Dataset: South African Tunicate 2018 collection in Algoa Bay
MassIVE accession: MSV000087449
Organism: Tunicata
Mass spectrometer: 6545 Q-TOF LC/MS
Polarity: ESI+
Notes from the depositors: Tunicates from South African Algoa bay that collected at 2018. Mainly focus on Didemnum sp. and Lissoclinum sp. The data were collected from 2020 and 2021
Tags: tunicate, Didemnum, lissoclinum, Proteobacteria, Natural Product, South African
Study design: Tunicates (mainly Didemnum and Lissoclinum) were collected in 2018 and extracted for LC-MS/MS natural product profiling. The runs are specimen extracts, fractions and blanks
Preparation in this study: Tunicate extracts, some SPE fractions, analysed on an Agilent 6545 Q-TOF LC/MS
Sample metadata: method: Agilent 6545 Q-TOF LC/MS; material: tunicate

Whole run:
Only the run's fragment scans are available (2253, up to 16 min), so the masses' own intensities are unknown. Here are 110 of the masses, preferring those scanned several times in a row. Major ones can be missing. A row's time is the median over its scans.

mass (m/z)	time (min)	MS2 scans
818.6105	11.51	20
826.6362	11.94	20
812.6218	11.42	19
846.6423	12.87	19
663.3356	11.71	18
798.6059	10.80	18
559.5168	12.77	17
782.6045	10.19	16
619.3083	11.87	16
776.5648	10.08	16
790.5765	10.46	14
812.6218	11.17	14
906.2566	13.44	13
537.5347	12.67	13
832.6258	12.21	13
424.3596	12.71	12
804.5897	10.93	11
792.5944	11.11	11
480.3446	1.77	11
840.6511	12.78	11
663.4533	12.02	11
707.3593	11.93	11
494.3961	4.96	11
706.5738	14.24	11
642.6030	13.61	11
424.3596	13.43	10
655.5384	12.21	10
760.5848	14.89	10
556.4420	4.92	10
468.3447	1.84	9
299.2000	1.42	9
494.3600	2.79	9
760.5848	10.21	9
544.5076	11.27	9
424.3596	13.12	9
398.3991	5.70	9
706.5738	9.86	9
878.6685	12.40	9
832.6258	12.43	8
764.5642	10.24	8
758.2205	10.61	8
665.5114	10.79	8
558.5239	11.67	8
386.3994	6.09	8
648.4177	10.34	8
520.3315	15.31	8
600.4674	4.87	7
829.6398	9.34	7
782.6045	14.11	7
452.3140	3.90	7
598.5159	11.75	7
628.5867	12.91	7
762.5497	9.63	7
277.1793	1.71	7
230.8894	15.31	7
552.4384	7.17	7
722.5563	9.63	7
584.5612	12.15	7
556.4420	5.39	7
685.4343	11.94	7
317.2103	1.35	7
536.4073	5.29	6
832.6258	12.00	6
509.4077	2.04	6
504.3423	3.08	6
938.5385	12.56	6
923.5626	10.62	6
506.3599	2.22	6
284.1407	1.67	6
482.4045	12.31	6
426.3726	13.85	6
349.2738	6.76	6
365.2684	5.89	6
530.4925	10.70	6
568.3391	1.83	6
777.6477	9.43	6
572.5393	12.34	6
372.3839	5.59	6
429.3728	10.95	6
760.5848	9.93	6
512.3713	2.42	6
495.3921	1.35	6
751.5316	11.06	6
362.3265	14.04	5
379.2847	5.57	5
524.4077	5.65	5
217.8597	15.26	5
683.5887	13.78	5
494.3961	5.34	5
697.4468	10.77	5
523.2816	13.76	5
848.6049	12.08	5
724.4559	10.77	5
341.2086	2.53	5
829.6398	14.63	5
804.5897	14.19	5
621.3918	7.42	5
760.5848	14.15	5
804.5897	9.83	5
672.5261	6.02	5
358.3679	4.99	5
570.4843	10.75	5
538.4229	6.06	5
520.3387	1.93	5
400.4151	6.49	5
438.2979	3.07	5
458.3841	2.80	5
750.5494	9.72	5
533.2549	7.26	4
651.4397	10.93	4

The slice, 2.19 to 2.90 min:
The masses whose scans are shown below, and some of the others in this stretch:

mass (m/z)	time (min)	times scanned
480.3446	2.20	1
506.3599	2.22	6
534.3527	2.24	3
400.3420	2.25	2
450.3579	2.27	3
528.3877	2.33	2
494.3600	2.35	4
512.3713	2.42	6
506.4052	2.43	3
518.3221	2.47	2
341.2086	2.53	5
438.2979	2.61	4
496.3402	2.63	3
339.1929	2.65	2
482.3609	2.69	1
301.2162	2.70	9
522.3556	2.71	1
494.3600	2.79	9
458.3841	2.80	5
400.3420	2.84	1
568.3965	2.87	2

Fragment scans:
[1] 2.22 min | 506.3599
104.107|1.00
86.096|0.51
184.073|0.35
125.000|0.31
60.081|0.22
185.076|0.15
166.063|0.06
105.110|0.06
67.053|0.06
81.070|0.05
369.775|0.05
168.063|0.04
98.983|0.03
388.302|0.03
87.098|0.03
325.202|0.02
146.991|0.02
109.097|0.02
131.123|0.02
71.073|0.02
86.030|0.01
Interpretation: C26H53NO6P+; most likely C26H52NO6P as [M+H]+. No structure assigned. Estimated probability 0.92. Class: Glycerophospholipids.
Fragment ions:
60.081 = C3H10N+
67.053 = C5H7+
81.070 = C6H9+
86.096 = C5H12N+
104.107 = C5H14NO+
125.000 = C2H6O4P+
184.073 = C5H15NO4P+

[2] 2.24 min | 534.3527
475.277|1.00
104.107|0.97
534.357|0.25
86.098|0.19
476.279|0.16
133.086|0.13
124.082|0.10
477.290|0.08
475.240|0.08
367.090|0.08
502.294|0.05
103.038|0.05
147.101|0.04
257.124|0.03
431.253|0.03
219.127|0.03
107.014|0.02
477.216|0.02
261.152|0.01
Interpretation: C25H54NNaO7P+; most likely C25H54NO7P as [M+Na]+. No structure assigned. Estimated probability 0.95. Class: Glycerophospholipids.
Fragment ions:
103.038 = C4H7O3+
104.107 = C5H14NO+
147.101 = C7H15O3+
475.277 = C22H45NaO7P+ loss of C3H9N
534.357 = C25H54NNaO7P+ precursor

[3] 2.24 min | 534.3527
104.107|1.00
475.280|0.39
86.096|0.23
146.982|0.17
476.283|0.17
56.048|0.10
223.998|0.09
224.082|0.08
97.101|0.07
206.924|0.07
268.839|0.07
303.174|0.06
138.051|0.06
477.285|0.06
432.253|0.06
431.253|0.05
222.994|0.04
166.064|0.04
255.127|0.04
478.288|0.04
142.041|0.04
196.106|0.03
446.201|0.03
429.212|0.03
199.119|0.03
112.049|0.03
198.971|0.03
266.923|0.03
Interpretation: C25H54NNaO7P+; most likely C25H54NO7P as [M+Na]+. No structure assigned. Estimated probability 0.90.
Fragment ions:
56.048 = C3H6N+
86.096 = C5H12N+
97.101 = C7H13+
104.107 = C5H14NO+
146.982 = C2H5NaO4P+
431.253 = C20H41NaO6P+ loss of C5H13NO
475.280 = C22H45NaO7P+ loss of C3H9N

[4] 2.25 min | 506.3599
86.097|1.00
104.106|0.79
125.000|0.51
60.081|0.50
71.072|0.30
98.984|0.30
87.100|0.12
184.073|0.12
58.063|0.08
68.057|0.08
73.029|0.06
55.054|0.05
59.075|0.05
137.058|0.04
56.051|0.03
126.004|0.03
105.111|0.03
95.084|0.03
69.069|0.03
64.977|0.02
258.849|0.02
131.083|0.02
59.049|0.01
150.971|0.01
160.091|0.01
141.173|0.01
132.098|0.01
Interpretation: C26H53NO6P+; most likely C26H52NO6P as [M+H]+. No structure assigned. Estimated probability 0.91. Class: Glycerophospholipids.
Fragment ions:
55.054 = C4H7+
60.081 = C3H10N+
73.029 = C3H5O2+
86.097 = C5H12N+
98.984 = H4O4P+
104.106 = C5H14NO+
125.000 = C2H6O4P+
184.073 = C5H15NO4P+

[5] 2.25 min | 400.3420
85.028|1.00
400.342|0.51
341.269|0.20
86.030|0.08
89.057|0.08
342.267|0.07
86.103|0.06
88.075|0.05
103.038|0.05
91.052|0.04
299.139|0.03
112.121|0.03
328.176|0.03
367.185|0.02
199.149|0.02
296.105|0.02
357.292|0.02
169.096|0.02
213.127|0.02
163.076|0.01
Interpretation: The ion is C23H46NO4+. This scan alone may not settle the call. Estimated probability 0.98.
Fragment ions:
85.028 = C4H5O2+
88.075 = C4H10NO+
341.269 = C20H37O4+ loss of C3H9N
400.342 = C23H46NO4+ precursor

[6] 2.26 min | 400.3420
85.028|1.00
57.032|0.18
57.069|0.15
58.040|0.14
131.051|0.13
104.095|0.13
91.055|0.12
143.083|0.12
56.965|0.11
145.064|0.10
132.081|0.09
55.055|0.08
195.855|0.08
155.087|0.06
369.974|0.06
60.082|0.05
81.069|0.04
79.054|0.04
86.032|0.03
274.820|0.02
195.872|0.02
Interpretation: The ion is C23H46NO4+. Estimated probability 1.00. Class: Fatty Acyls.
Fragment ions:
57.032 = C3H5O+
57.069 = C4H9+
85.028 = C4H5O2+
91.055 = C7H7+
145.064 = C10H9O+

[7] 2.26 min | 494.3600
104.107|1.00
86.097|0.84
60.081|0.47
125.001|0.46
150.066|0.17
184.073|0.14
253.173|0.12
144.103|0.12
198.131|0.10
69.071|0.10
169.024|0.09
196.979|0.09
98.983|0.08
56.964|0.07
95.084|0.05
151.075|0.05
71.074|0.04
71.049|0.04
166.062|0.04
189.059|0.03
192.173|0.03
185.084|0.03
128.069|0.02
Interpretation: [M+H]+ of LPC O-17:1, C25H52NO6P. Estimated probability 0.93.
Fragment ions:
60.081 = C3H10N+
71.049 = C4H7O+
86.097 = C5H12N+
104.107 = C5H14NO+
150.066 = C9H10O2+•
151.075 = C9H11O2+
184.073 = C5H15NO4P+

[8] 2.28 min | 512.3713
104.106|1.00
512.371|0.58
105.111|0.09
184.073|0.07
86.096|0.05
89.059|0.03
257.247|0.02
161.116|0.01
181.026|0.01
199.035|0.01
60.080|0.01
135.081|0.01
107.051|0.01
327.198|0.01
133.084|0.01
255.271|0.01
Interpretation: The ion is C25H55NO7P+. Estimated probability 0.94. Class: Glycerophospholipids.
Fragment ions:
86.096 = C5H12N+
104.106 = C5H14NO+
184.073 = C5H15NO4P+
512.371 = C25H55NO7P+ precursor

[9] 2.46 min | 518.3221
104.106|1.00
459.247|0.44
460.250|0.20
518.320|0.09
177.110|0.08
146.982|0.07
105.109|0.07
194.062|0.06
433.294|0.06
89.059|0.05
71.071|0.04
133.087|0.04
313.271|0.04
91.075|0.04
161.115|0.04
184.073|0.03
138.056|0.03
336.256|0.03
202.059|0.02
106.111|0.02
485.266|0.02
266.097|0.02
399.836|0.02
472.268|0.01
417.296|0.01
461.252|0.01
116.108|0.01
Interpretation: Tentative: LPC 16:0 (C24H50NO7P, [M+Na]+).
Fragment ions:
104.106 = C5H14NO+
146.982 = C2H5NaO4P+
459.247 = C21H41NaO7P+ loss of C3H9N
518.320 = C24H50NNaO7P+ precursor

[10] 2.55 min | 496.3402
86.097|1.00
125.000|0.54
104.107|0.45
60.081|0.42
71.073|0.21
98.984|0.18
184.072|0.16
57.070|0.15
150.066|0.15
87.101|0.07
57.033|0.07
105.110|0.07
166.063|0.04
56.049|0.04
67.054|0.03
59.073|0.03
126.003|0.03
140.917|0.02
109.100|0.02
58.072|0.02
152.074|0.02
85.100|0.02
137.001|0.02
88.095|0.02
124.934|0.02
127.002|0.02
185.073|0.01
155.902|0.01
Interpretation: [M+H]+ of LPC 16:0, C24H50NO7P; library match, given at the level the spectrum supports. (lysophosphatidylcholine).
Fragment ions:
60.081 = C3H10N+
86.097 = C5H12N+
98.984 = H4O4P+
104.107 = C5H14NO+
125.000 = C2H6O4P+
184.072 = C5H15NO4P+

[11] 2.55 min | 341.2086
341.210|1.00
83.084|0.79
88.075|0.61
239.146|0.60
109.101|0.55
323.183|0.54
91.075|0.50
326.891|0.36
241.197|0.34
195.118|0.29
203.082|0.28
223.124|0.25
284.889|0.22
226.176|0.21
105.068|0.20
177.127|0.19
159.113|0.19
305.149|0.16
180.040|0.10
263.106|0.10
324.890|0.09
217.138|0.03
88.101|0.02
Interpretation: Fragments with one fitting formula: 109.101 C8H13+, 91.075 C4H11O2+, 88.075 C4H10NO+.

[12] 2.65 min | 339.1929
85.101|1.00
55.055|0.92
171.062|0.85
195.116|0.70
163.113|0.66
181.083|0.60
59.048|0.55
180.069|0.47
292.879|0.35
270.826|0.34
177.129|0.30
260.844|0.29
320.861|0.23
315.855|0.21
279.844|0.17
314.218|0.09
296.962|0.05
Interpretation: Best ion formula, uncertain: C20H28NaO3+. This scan alone may not settle the call.

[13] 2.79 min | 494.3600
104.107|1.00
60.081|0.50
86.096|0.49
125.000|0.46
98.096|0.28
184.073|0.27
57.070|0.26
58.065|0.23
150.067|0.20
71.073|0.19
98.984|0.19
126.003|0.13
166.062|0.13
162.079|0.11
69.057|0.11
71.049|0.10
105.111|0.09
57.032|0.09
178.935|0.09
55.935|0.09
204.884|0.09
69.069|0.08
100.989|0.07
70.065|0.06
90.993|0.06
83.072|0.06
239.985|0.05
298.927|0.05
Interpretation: Probably LPC O-17:1, C25H52NO6P, as [M+H]+. Estimated probability 0.82.
Fragment ions:
57.070 = C4H9+
58.065 = C3H8N+
60.081 = C3H10N+
69.069 = C5H9+
70.065 = C4H8N+
71.049 = C4H7O+
86.096 = C5H12N+
98.096 = C6H12N+
98.984 = H4O4P+
104.107 = C5H14NO+
125.000 = C2H6O4P+
166.062 = C5H13NO3P+
184.073 = C5H15NO4P+

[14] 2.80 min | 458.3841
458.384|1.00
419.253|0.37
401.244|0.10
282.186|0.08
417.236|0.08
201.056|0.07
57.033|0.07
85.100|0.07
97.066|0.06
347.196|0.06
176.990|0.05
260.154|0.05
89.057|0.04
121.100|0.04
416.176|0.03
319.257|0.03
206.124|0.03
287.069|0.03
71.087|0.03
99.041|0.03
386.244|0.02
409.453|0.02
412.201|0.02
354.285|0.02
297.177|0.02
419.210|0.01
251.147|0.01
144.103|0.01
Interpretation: Best ion formula, uncertain: C26H52NO5+. This scan alone may not settle the call.

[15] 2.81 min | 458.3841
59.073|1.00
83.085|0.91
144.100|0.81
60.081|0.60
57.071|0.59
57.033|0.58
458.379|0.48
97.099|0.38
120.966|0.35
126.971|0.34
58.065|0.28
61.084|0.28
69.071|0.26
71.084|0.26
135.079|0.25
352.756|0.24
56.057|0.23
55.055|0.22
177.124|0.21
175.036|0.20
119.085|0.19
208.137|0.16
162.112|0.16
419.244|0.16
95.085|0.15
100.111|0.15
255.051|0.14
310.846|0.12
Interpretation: Tentatively the lipid CAR 19:0;O (C26H51NO5, [M+H]+). This scan alone may not settle the call. Estimated probability 0.54.
Fragment ions:
57.033 = C3H5O+
57.071 = C4H9+
58.065 = C3H8N+
60.081 = C3H10N+
83.085 = C6H11+
95.085 = C7H11+
100.111 = C6H14N+
119.085 = C9H11+
135.079 = C9H11O+
162.112 = C7H16NO3+
458.379 = C26H52NO5+ precursor

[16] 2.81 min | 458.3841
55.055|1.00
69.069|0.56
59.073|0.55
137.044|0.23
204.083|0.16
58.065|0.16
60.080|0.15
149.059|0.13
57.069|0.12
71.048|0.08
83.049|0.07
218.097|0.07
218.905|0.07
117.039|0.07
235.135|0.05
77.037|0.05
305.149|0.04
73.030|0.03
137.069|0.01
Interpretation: Tentatively the lipid CAR 19:0;O (C26H51NO5, [M+H]+). Estimated probability 0.55.
Fragment ions:
55.055 = C4H7+
58.065 = C3H8N+
60.080 = C3H10N+
69.069 = C5H9+
71.048 = C4H7O+
83.049 = C5H7O+
137.044 = C4H9O5+
149.059 = C9H9O2+

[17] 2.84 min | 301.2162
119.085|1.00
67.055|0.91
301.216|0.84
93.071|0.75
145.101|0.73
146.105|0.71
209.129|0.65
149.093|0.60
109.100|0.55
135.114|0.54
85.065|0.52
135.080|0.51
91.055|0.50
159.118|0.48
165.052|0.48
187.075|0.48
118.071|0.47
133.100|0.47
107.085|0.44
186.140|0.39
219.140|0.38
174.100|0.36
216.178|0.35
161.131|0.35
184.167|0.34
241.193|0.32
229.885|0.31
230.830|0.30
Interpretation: The ion is C20H29O2+.

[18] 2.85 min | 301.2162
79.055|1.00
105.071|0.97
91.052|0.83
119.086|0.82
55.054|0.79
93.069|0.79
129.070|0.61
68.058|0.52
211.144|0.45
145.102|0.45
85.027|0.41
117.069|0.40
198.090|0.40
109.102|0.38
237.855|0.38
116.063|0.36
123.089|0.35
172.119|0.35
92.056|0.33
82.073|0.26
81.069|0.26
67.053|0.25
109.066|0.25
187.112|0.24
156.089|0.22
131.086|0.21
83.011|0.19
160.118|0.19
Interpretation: The ion is C20H29O2+.

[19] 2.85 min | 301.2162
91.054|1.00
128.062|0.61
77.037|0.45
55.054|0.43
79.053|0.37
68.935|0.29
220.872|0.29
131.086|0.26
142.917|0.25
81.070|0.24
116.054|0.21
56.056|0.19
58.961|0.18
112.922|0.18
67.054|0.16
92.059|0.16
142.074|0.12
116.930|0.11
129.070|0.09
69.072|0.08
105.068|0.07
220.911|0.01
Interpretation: C20H29O2+; most likely C20H28O2 as [M+H]+. No structure assigned. Some main peaks are unassigned, so the spectrum may be mixed.

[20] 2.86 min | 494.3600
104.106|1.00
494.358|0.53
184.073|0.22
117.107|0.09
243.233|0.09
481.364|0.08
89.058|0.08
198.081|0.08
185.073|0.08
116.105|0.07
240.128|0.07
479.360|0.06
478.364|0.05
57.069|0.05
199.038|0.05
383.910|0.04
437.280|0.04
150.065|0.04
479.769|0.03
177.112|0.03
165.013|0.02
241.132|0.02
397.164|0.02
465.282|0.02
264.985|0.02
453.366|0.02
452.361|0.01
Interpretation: Probably LPC O-17:1, C25H52NO6P, as [M+H]+. Estimated probability 0.75.
Fragment ions:
57.069 = C4H9+
104.106 = C5H14NO+
184.073 = C5H15NO4P+
243.233 = C15H31O2+
494.358 = C25H53NO6P+ precursor

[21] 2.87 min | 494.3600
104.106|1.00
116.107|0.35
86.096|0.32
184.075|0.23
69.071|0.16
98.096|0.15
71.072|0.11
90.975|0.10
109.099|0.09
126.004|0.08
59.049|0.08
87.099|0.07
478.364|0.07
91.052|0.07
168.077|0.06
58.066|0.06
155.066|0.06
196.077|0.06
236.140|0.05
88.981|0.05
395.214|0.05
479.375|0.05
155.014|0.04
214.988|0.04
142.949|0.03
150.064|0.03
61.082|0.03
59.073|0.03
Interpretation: Probably LPC O-17:1, C25H52NO6P, as [M+H]+. Estimated probability 0.75.
Fragment ions:
59.049 = C3H7O+
86.096 = C5H12N+
98.096 = C6H12N+
104.106 = C5H14NO+
116.107 = C6H14NO+
168.077 = C5H15NO3P+
236.140 = C10H23NO3P+

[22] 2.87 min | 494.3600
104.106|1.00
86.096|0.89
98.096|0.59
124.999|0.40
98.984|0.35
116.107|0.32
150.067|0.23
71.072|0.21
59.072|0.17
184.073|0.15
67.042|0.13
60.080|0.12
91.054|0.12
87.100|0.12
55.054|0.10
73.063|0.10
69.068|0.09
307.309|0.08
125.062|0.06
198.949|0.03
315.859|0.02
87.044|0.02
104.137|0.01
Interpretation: Probably LPC O-17:1, C25H52NO6P, as [M+H]+. Estimated probability 0.89.
Fragment ions:
55.054 = C4H7+
60.080 = C3H10N+
86.096 = C5H12N+
91.054 = C7H7+
98.096 = C6H12N+
98.984 = H4O4P+
104.106 = C5H14NO+
116.107 = C6H14NO+
124.999 = C2H6O4P+
184.073 = C5H15NO4P+

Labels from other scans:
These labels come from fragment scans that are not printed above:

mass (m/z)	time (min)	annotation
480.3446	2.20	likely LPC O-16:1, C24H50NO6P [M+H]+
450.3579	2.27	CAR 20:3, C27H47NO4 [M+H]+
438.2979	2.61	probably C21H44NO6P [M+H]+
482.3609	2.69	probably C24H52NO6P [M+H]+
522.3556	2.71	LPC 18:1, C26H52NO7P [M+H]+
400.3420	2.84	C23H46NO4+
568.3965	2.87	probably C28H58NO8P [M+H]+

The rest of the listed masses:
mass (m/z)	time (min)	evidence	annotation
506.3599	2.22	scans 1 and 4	probably C26H52NO6P [M+H]+
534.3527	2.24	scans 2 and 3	probably C25H54NO7P [M+Na]+
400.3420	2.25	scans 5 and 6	probably C23H46NO4+
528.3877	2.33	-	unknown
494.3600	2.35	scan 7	LPC O-17:1, C25H52NO6P [M+H]+
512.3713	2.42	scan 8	C25H55NO7P+
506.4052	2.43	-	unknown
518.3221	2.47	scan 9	tentatively LPC 16:0 or an isomer, C24H50NO7P [M+Na]+
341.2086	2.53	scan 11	unknown
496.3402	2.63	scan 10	putatively LPC 16:0, C24H50NO7P [M+H]+
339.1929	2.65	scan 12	tentatively C20H28NaO3+
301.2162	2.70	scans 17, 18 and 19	probably C20H28O2 [M+H]+ (the spectrum may be mixed)
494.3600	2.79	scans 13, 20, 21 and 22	likely LPC O-17:1, C25H52NO6P [M+H]+
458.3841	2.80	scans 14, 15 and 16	tentatively CAR 19:0;O, C26H51NO5 [M+H]+